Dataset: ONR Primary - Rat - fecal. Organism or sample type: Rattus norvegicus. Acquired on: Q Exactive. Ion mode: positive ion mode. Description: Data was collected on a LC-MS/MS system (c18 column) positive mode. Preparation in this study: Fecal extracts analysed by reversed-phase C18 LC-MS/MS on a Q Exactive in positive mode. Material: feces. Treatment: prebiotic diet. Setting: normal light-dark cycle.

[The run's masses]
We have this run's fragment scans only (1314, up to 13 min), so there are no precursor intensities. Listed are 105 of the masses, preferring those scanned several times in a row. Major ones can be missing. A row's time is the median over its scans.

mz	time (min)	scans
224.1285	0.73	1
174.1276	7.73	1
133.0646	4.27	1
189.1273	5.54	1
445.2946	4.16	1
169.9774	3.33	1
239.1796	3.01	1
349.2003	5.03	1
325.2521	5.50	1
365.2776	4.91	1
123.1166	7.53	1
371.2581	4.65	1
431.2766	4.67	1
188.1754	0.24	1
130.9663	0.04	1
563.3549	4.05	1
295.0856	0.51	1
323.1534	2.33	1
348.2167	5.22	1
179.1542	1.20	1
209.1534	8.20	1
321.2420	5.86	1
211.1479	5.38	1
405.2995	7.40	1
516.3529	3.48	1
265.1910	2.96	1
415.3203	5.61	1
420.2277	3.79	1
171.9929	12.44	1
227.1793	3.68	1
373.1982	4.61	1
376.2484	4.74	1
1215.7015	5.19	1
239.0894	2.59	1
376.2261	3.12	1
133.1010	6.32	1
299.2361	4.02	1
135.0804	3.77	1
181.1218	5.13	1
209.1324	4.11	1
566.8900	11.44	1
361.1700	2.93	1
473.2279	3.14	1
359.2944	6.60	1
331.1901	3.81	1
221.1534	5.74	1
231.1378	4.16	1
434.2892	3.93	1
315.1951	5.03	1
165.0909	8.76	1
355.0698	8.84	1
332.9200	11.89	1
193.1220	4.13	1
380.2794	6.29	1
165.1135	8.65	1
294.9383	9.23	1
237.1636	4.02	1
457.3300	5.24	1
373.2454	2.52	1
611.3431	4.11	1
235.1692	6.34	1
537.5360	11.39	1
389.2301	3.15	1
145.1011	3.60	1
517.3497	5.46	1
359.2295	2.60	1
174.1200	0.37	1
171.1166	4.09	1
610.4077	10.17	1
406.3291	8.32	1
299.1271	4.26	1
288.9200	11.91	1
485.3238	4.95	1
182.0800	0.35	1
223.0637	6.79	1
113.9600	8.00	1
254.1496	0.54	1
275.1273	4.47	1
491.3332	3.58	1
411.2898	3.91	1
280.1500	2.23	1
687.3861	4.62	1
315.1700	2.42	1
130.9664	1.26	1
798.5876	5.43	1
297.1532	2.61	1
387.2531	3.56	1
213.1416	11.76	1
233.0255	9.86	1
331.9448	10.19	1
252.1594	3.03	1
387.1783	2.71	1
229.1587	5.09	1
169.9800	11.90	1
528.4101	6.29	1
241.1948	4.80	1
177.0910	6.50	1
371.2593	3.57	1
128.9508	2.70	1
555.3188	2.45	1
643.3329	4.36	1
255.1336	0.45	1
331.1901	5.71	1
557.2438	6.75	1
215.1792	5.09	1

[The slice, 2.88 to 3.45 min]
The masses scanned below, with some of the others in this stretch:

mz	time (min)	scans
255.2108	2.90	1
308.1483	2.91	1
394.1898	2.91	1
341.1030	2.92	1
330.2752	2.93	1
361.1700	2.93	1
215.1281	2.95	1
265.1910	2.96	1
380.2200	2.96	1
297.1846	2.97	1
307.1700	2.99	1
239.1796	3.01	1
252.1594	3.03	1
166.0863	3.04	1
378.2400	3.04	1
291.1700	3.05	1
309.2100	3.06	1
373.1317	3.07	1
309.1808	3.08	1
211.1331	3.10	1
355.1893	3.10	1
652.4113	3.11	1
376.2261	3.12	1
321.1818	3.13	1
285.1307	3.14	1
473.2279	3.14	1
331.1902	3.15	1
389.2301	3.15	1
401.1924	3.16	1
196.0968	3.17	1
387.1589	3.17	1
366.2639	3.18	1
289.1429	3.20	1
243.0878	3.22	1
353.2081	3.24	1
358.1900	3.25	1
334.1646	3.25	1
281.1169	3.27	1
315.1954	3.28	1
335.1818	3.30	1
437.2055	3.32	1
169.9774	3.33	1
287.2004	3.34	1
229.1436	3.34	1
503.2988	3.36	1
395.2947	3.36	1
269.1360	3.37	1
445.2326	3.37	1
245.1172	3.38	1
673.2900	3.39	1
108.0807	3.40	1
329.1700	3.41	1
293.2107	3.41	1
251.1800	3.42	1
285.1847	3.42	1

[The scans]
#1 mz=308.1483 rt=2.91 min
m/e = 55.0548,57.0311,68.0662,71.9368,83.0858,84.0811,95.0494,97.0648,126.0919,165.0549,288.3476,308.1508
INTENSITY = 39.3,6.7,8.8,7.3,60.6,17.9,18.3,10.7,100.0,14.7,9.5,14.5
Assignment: Best ion formula, uncertain: C16H22NO5+. A better scan would help confirm this.
Assigned peaks:
- 308.1508: C16H22NO5+ (precursor)
- 165.0549: C9H9O3+
- 126.0919: C7H12NO+
- 97.0648: C6H9O+
- 95.0494: C6H7O+
- 84.0811: C5H10N+
- 83.0858: C6H11+
- 55.0548: C4H7+

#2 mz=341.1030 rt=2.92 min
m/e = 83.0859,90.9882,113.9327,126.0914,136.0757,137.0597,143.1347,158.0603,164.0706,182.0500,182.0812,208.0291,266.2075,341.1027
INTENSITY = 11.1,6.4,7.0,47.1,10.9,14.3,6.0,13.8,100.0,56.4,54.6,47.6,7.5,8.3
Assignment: By mass alone: 136.0757 C8H10NO+, 126.0914 C7H12NO+, 83.0859 C6H11+.

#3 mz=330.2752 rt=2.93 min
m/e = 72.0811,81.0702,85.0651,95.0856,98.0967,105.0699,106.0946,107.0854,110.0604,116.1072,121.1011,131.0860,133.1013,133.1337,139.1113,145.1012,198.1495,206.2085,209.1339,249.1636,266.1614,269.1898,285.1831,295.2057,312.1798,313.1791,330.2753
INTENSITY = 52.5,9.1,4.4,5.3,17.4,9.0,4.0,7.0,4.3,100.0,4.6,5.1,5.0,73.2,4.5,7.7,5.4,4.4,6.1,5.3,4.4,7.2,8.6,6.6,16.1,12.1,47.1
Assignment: Ion C17H36N3O3+, likely [M+H]+ of C17H35N3O3; structure open.
Assigned peaks:
- 330.2753: C17H36N3O3+ (precursor)
- 198.1495: C11H20NO2+
- 145.1012: C11H13+
- 139.1113: C9H15O+
- 133.1337: C6H17N2O+
- 133.1013: C10H13+
- 131.0860: C10H11+
- 121.1011: C9H13+
- 116.1072: C6H14NO+
- 110.0604: C6H8NO+
- 107.0854: C8H11+
- 105.0699: C8H9+
- 98.0967: C6H12N+
- 95.0856: C7H11+
- 85.0651: C5H9O+
- 81.0702: C6H9+
- 72.0811: C4H10N+

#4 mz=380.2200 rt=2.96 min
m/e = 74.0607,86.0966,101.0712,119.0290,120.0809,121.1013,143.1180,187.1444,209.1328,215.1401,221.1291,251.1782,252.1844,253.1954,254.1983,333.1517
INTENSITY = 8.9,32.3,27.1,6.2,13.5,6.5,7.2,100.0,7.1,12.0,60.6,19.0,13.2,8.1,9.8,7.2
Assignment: Ion C19H30N3O5+, likely [M+H]+ of C19H29N3O5; structure open. Likely class: Polypeptides.
Assigned peaks:
- 252.1844: C14H24N2O2+•
- 221.1291: C12H17N2O2+
- 215.1401: C10H19N2O3+
- 209.1328: C16H17+
- 187.1444: C9H19N2O2+
- 143.1180: C7H15N2O+
- 121.1013: C9H13+
- 120.0809: C8H10N+
- 101.0712: C4H9N2O+
- 86.0966: C5H12N+
- 74.0607: C3H8NO+
Candidates for C19H29N3O5 [M+H]+, with the chance of each:
- Thr-Phe-Ile, CCC(C)C(NC(=O)C(Cc1ccccc1)NC(=O)C(N)C(C)O)C(=O)O (0.16)
- Thr-Phe-Leu, CC(C)CC(NC(=O)C(Cc1ccccc1)NC(=O)C(N)C(C)O)C(=O)O (0.05)
- something else (0.79)

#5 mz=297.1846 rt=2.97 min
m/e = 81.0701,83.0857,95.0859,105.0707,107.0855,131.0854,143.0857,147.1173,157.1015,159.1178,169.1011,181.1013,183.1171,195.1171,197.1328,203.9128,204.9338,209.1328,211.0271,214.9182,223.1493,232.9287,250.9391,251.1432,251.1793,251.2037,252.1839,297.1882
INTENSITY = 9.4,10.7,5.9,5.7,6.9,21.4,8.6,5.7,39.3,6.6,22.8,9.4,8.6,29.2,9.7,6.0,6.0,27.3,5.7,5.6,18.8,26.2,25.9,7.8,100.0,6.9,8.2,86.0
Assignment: Mass differences fit CH2O2 to 251.1793. Tentative formulas, best first: C20H25O2+ 0.89. Assuming C20H25O2+: peaks explained: 251.1793 C19H23+, 251.1432 C18H19O+, 223.1493 C17H19+, 209.1328 C16H17+, 197.1328 C15H17+, 195.1171 C15H15+, 183.1171 C14H15+, 181.1013 C14H13+, 169.1011 C13H13+, 159.1178 C12H15+, 157.1015 C12H13+, 147.1173 C11H15+, 143.0857 C11H11+, 131.0854 C10H11+, 107.0855 C8H11+, 105.0707 C8H9+, 95.0859 C7H11+, 83.0857 C6H11+, 81.0701 C6H9+.

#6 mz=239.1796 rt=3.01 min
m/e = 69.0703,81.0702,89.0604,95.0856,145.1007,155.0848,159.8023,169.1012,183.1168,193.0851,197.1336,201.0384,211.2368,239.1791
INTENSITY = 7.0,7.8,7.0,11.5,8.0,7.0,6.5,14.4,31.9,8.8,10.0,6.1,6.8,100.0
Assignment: Best ion formula, uncertain: C18H23+.
Assigned peaks:
- 239.1791: C18H23+ (precursor)
- 197.1336: C15H17+
- 183.1168: C14H15+
- 169.1012: C13H13+
- 155.0848: C12H11+
- 145.1007: C11H13+
- 95.0856: C7H11+
- 81.0702: C6H9+
- 69.0703: C5H9+

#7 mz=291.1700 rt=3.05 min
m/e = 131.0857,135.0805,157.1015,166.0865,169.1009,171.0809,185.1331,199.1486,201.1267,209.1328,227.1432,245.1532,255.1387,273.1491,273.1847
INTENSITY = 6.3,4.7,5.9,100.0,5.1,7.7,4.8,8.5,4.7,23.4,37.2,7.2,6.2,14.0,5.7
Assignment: Tentative formulas, best first: C16H23N2O3+ 0.56. The first would be C16H22N2O3 as [M+H]+. Assuming C16H23N2O3+: fragment formulas: 201.1267 C14H17O+, 199.1486 C15H19+, 185.1331 C14H17+, 171.0809 C12H11O+, 169.1009 C13H13+, 166.0865 C9H12NO2+, 157.1015 C12H13+, 135.0805 C9H11O+, 131.0857 C10H11+.

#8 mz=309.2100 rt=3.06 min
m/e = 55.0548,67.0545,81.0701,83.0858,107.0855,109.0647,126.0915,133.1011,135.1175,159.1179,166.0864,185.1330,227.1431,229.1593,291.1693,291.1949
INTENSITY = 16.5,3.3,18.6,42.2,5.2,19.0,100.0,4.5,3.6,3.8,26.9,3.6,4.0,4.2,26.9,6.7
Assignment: By mass alone: 107.0855 C8H11+, 83.0858 C6H11+, 81.0701 C6H9+, 55.0548 C4H7+.

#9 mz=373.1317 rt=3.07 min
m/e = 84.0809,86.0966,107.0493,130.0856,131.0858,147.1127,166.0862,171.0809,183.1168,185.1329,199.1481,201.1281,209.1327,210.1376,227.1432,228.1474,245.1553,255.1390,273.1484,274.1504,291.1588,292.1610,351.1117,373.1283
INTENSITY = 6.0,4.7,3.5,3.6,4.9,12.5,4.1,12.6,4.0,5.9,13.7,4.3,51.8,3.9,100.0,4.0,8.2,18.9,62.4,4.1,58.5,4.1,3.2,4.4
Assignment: Tentative formulas, best first: C17H23ClFN2O4+ 0.90. Assuming C17H23ClFN2O4+: peaks explained: 291.1588 C17H23O4+, 273.1484 C17H21O3+, 255.1390 C14H20FO3+, 245.1553 C13H22FO3+, 227.1432 C16H19O+, 209.1327 C16H17+, 199.1481 C15H19+, 166.0862 C9H12NO2+, 147.1127 C6H15N2O2+, 131.0858 C10H11+, 86.0966 C5H12N+, 84.0809 C5H10N+.

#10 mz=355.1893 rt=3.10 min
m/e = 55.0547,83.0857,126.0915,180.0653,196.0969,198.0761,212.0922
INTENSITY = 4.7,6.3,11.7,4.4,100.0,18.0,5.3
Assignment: By mass alone: 126.0915 C7H12NO+, 83.0857 C6H11+.

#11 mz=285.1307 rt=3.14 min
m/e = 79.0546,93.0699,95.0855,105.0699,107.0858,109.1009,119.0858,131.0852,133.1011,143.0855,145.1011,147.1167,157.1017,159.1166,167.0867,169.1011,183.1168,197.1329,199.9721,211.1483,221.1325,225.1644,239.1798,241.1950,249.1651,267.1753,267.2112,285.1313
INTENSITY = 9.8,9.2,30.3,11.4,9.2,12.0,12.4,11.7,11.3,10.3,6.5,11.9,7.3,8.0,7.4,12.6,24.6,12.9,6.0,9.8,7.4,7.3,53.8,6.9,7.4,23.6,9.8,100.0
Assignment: Best ion formula, uncertain: C12H22NaO6+. This ion alone may not settle the call.

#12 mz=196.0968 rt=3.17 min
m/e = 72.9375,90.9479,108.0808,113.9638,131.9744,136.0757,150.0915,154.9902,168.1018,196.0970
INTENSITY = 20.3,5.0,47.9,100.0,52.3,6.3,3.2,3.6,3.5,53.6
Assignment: The ion is C10H14NO3+. A better scan would help confirm this. Much of the strong signal is not assigned to this ion.

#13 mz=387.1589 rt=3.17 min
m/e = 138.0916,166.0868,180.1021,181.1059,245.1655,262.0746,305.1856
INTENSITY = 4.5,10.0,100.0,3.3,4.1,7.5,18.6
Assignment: By mass alone: 166.0868 C9H12NO2+. Tentative formulas, best first: C17H27N2O6S+ 0.27.

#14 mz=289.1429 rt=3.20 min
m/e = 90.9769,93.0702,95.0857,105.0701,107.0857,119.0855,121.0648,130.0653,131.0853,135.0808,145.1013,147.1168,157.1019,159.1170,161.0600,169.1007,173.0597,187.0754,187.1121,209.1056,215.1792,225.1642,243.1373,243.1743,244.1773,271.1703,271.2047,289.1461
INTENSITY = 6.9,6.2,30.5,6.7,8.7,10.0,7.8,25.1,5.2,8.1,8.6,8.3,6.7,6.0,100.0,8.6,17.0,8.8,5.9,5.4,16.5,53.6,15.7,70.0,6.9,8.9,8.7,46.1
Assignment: Best ion formula, uncertain: C17H21O4+. A better scan would help confirm this.
Assigned peaks:
- 289.1461: C17H21O4+ (precursor)
- 243.1373: C16H19O2+
- 187.1121: C13H15O+
- 187.0754: C12H11O2+
- 173.0597: C11H9O2+
- 169.1007: C13H13+
- 161.0600: C10H9O2+
- 159.1170: C12H15+
- 157.1019: C12H13+
- 147.1168: C11H15+
- 145.1013: C11H13+
- 135.0808: C9H11O+
- 131.0853: C10H11+
- 121.0648: C8H9O+
- 119.0855: C9H11+
- 107.0857: C8H11+
- 105.0701: C8H9+
- 95.0857: C7H11+
- 93.0702: C7H9+

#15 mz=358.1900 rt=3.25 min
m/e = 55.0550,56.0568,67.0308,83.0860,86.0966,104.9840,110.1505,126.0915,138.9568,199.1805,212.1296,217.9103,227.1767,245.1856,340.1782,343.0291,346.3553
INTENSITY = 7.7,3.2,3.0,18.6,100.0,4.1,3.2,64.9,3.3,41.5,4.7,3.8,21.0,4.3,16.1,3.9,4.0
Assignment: By mass alone: 126.0915 C7H12NO+, 86.0966 C5H12N+, 83.0860 C6H11+, 55.0550 C4H7+. Often a marker: 86.0966 (leucine or isoleucine immonium); isomers are possible.

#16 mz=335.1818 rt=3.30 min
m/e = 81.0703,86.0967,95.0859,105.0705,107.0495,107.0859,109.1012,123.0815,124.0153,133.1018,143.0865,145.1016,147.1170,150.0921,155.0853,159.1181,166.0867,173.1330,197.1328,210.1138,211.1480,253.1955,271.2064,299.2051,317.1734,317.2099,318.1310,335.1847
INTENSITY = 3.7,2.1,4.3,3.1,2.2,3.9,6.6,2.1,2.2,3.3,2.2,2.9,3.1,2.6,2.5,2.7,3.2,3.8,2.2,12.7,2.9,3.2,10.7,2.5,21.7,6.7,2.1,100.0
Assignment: Best ion formula, uncertain: C17H28NaO5+. A better scan would help confirm this.
Assigned peaks:
- 335.1847: C17H28NaO5+ (precursor)
- 317.1734: C17H26NaO4+
- 211.1480: C16H19+
- 197.1328: C15H17+
- 173.1330: C13H17+
- 155.0853: C12H11+
- 147.1170: C11H15+
- 145.1016: C11H13+
- 143.0865: C11H11+
- 133.1018: C10H13+
- 123.0815: C8H11O+
- 109.1012: C8H13+
- 107.0859: C8H11+
- 107.0495: C7H7O+
- 105.0705: C8H9+
- 95.0859: C7H11+
- 81.0703: C6H9+

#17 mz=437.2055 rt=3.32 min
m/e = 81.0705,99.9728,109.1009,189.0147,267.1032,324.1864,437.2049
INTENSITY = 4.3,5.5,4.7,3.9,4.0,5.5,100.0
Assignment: The ion is C23H30N2NaO5+. This ion alone may not settle the call.

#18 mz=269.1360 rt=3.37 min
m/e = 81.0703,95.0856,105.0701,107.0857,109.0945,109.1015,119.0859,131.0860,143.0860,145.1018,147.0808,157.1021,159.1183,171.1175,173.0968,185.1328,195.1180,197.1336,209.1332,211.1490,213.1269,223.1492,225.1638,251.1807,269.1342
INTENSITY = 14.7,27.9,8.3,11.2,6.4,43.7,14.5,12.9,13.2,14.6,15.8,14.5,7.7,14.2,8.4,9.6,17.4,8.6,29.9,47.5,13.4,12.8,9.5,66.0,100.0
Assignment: By mass alone: 171.1175 C13H15+, 145.1018 C11H13+, 143.0860 C11H11+, 131.0860 C10H11+, 119.0859 C9H11+, 109.1015 C8H13+, 107.0857 C8H11+, 105.0701 C8H9+, 95.0856 C7H11+, 81.0703 C6H9+.

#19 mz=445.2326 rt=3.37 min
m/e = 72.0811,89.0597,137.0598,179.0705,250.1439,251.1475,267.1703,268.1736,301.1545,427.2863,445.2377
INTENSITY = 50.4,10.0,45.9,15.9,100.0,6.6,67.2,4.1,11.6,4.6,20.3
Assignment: Tentatively JBIR-94, COc1cc(CCC(=O)NCCCCNC(=O)CCc2ccc(O)c(OC)c2)ccc1O (C24H32N2O6, [M+H]+). Likely class: Phenols.
Assigned peaks:
- 445.2377: C24H33N2O6+ (precursor)
- 301.1545: C17H21N2O3+
- 267.1703: C14H23N2O3+
- 250.1439: C14H20NO3+
- 179.0705: C10H11O3+
- 137.0598: C8H9O2+
- 72.0811: C4H10N+
Candidates for C24H32N2O6 [M+H]+, with the chance of each:
- JBIR-94, COc1cc(CCC(=O)NCCCCNC(=O)CCc2ccc(O)c(OC)c2)ccc1O (0.69)
- something else (0.31)

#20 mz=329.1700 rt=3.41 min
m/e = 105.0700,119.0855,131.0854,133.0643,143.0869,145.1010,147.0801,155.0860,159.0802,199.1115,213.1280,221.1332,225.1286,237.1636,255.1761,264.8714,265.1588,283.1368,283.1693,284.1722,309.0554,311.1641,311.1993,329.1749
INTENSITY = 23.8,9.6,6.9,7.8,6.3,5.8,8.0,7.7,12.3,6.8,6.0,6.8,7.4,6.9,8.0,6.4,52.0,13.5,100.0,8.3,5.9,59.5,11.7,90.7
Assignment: By mass alone: 155.0860 C12H11+, 131.0854 C10H11+, 119.0855 C9H11+, 105.0700 C8H9+.

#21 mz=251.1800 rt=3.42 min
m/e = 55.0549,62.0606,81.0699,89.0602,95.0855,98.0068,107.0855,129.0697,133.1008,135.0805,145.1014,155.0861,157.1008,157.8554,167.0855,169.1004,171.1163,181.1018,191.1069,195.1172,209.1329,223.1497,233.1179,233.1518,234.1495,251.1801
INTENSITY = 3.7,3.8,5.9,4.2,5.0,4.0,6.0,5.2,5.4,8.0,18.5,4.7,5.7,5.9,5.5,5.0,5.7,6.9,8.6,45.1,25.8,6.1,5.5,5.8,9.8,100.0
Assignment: Best ion formula, uncertain: C19H23+. May be an in-source fragment.
Assigned peaks:
- 251.1801: C19H23+ (precursor)
- 209.1329: C16H17+
- 195.1172: C15H15+
- 181.1018: C14H13+
- 171.1163: C13H15+
- 169.1004: C13H13+
- 167.0855: C13H11+
- 157.1008: C12H13+
- 155.0861: C12H11+
- 145.1014: C11H13+
- 133.1008: C10H13+
- 129.0697: C10H9+
- 107.0855: C8H11+
- 95.0855: C7H11+
- 81.0699: C6H9+
- 55.0549: C4H7+

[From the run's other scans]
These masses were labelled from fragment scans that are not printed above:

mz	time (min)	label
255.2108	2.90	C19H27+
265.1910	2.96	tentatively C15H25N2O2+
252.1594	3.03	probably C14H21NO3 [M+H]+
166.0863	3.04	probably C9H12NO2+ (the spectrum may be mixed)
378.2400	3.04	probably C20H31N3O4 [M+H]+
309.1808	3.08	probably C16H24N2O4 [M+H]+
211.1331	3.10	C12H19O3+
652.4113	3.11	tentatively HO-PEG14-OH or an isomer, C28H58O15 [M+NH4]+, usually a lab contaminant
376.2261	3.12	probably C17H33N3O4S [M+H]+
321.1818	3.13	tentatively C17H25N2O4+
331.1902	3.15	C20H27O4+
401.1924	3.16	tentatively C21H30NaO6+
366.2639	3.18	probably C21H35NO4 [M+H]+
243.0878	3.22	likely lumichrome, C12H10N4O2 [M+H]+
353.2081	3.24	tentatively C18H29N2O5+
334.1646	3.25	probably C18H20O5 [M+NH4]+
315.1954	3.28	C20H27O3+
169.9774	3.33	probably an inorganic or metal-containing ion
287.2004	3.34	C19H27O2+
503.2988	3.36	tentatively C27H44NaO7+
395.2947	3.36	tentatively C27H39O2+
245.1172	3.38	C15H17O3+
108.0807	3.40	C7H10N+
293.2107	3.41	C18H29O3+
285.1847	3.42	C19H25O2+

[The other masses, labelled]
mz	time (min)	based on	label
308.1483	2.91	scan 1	tentatively C16H22NO5+
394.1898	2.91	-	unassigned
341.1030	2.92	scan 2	unassigned
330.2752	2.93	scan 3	probably C17H35N3O3 [M+H]+
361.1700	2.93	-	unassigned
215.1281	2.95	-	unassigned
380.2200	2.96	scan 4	probably C19H29N3O5 [M+H]+
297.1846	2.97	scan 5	unassigned
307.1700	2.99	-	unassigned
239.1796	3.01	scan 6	tentatively C18H23+
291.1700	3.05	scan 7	unassigned
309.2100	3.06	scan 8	unassigned
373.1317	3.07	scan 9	unassigned
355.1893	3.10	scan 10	unassigned
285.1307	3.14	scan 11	tentatively C12H22NaO6+
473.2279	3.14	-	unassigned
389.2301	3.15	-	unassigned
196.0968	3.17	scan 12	probably C10H14NO3+ (the spectrum may be mixed)
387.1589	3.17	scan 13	unassigned
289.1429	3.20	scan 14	tentatively C17H21O4+
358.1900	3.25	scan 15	unassigned
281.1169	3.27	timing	probably [M+H-2H2O]+ of the molecule that gives 334.1646 (C18H20O5)
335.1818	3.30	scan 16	tentatively C17H28NaO5+
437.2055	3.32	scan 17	probably C23H30N2NaO5+
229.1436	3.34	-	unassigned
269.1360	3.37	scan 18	unassigned
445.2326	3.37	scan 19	tentatively JBIR-94, C24H32N2O6 [M+H]+
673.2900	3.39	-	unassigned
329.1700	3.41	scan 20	unassigned
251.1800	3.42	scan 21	tentatively C19H23+

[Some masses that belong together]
- At 3.25 min, 2 masses probably come from one molecule, C18H20O5: 334.1646 [M+NH4]+ and 281.1169 [M+H-2H2O]+.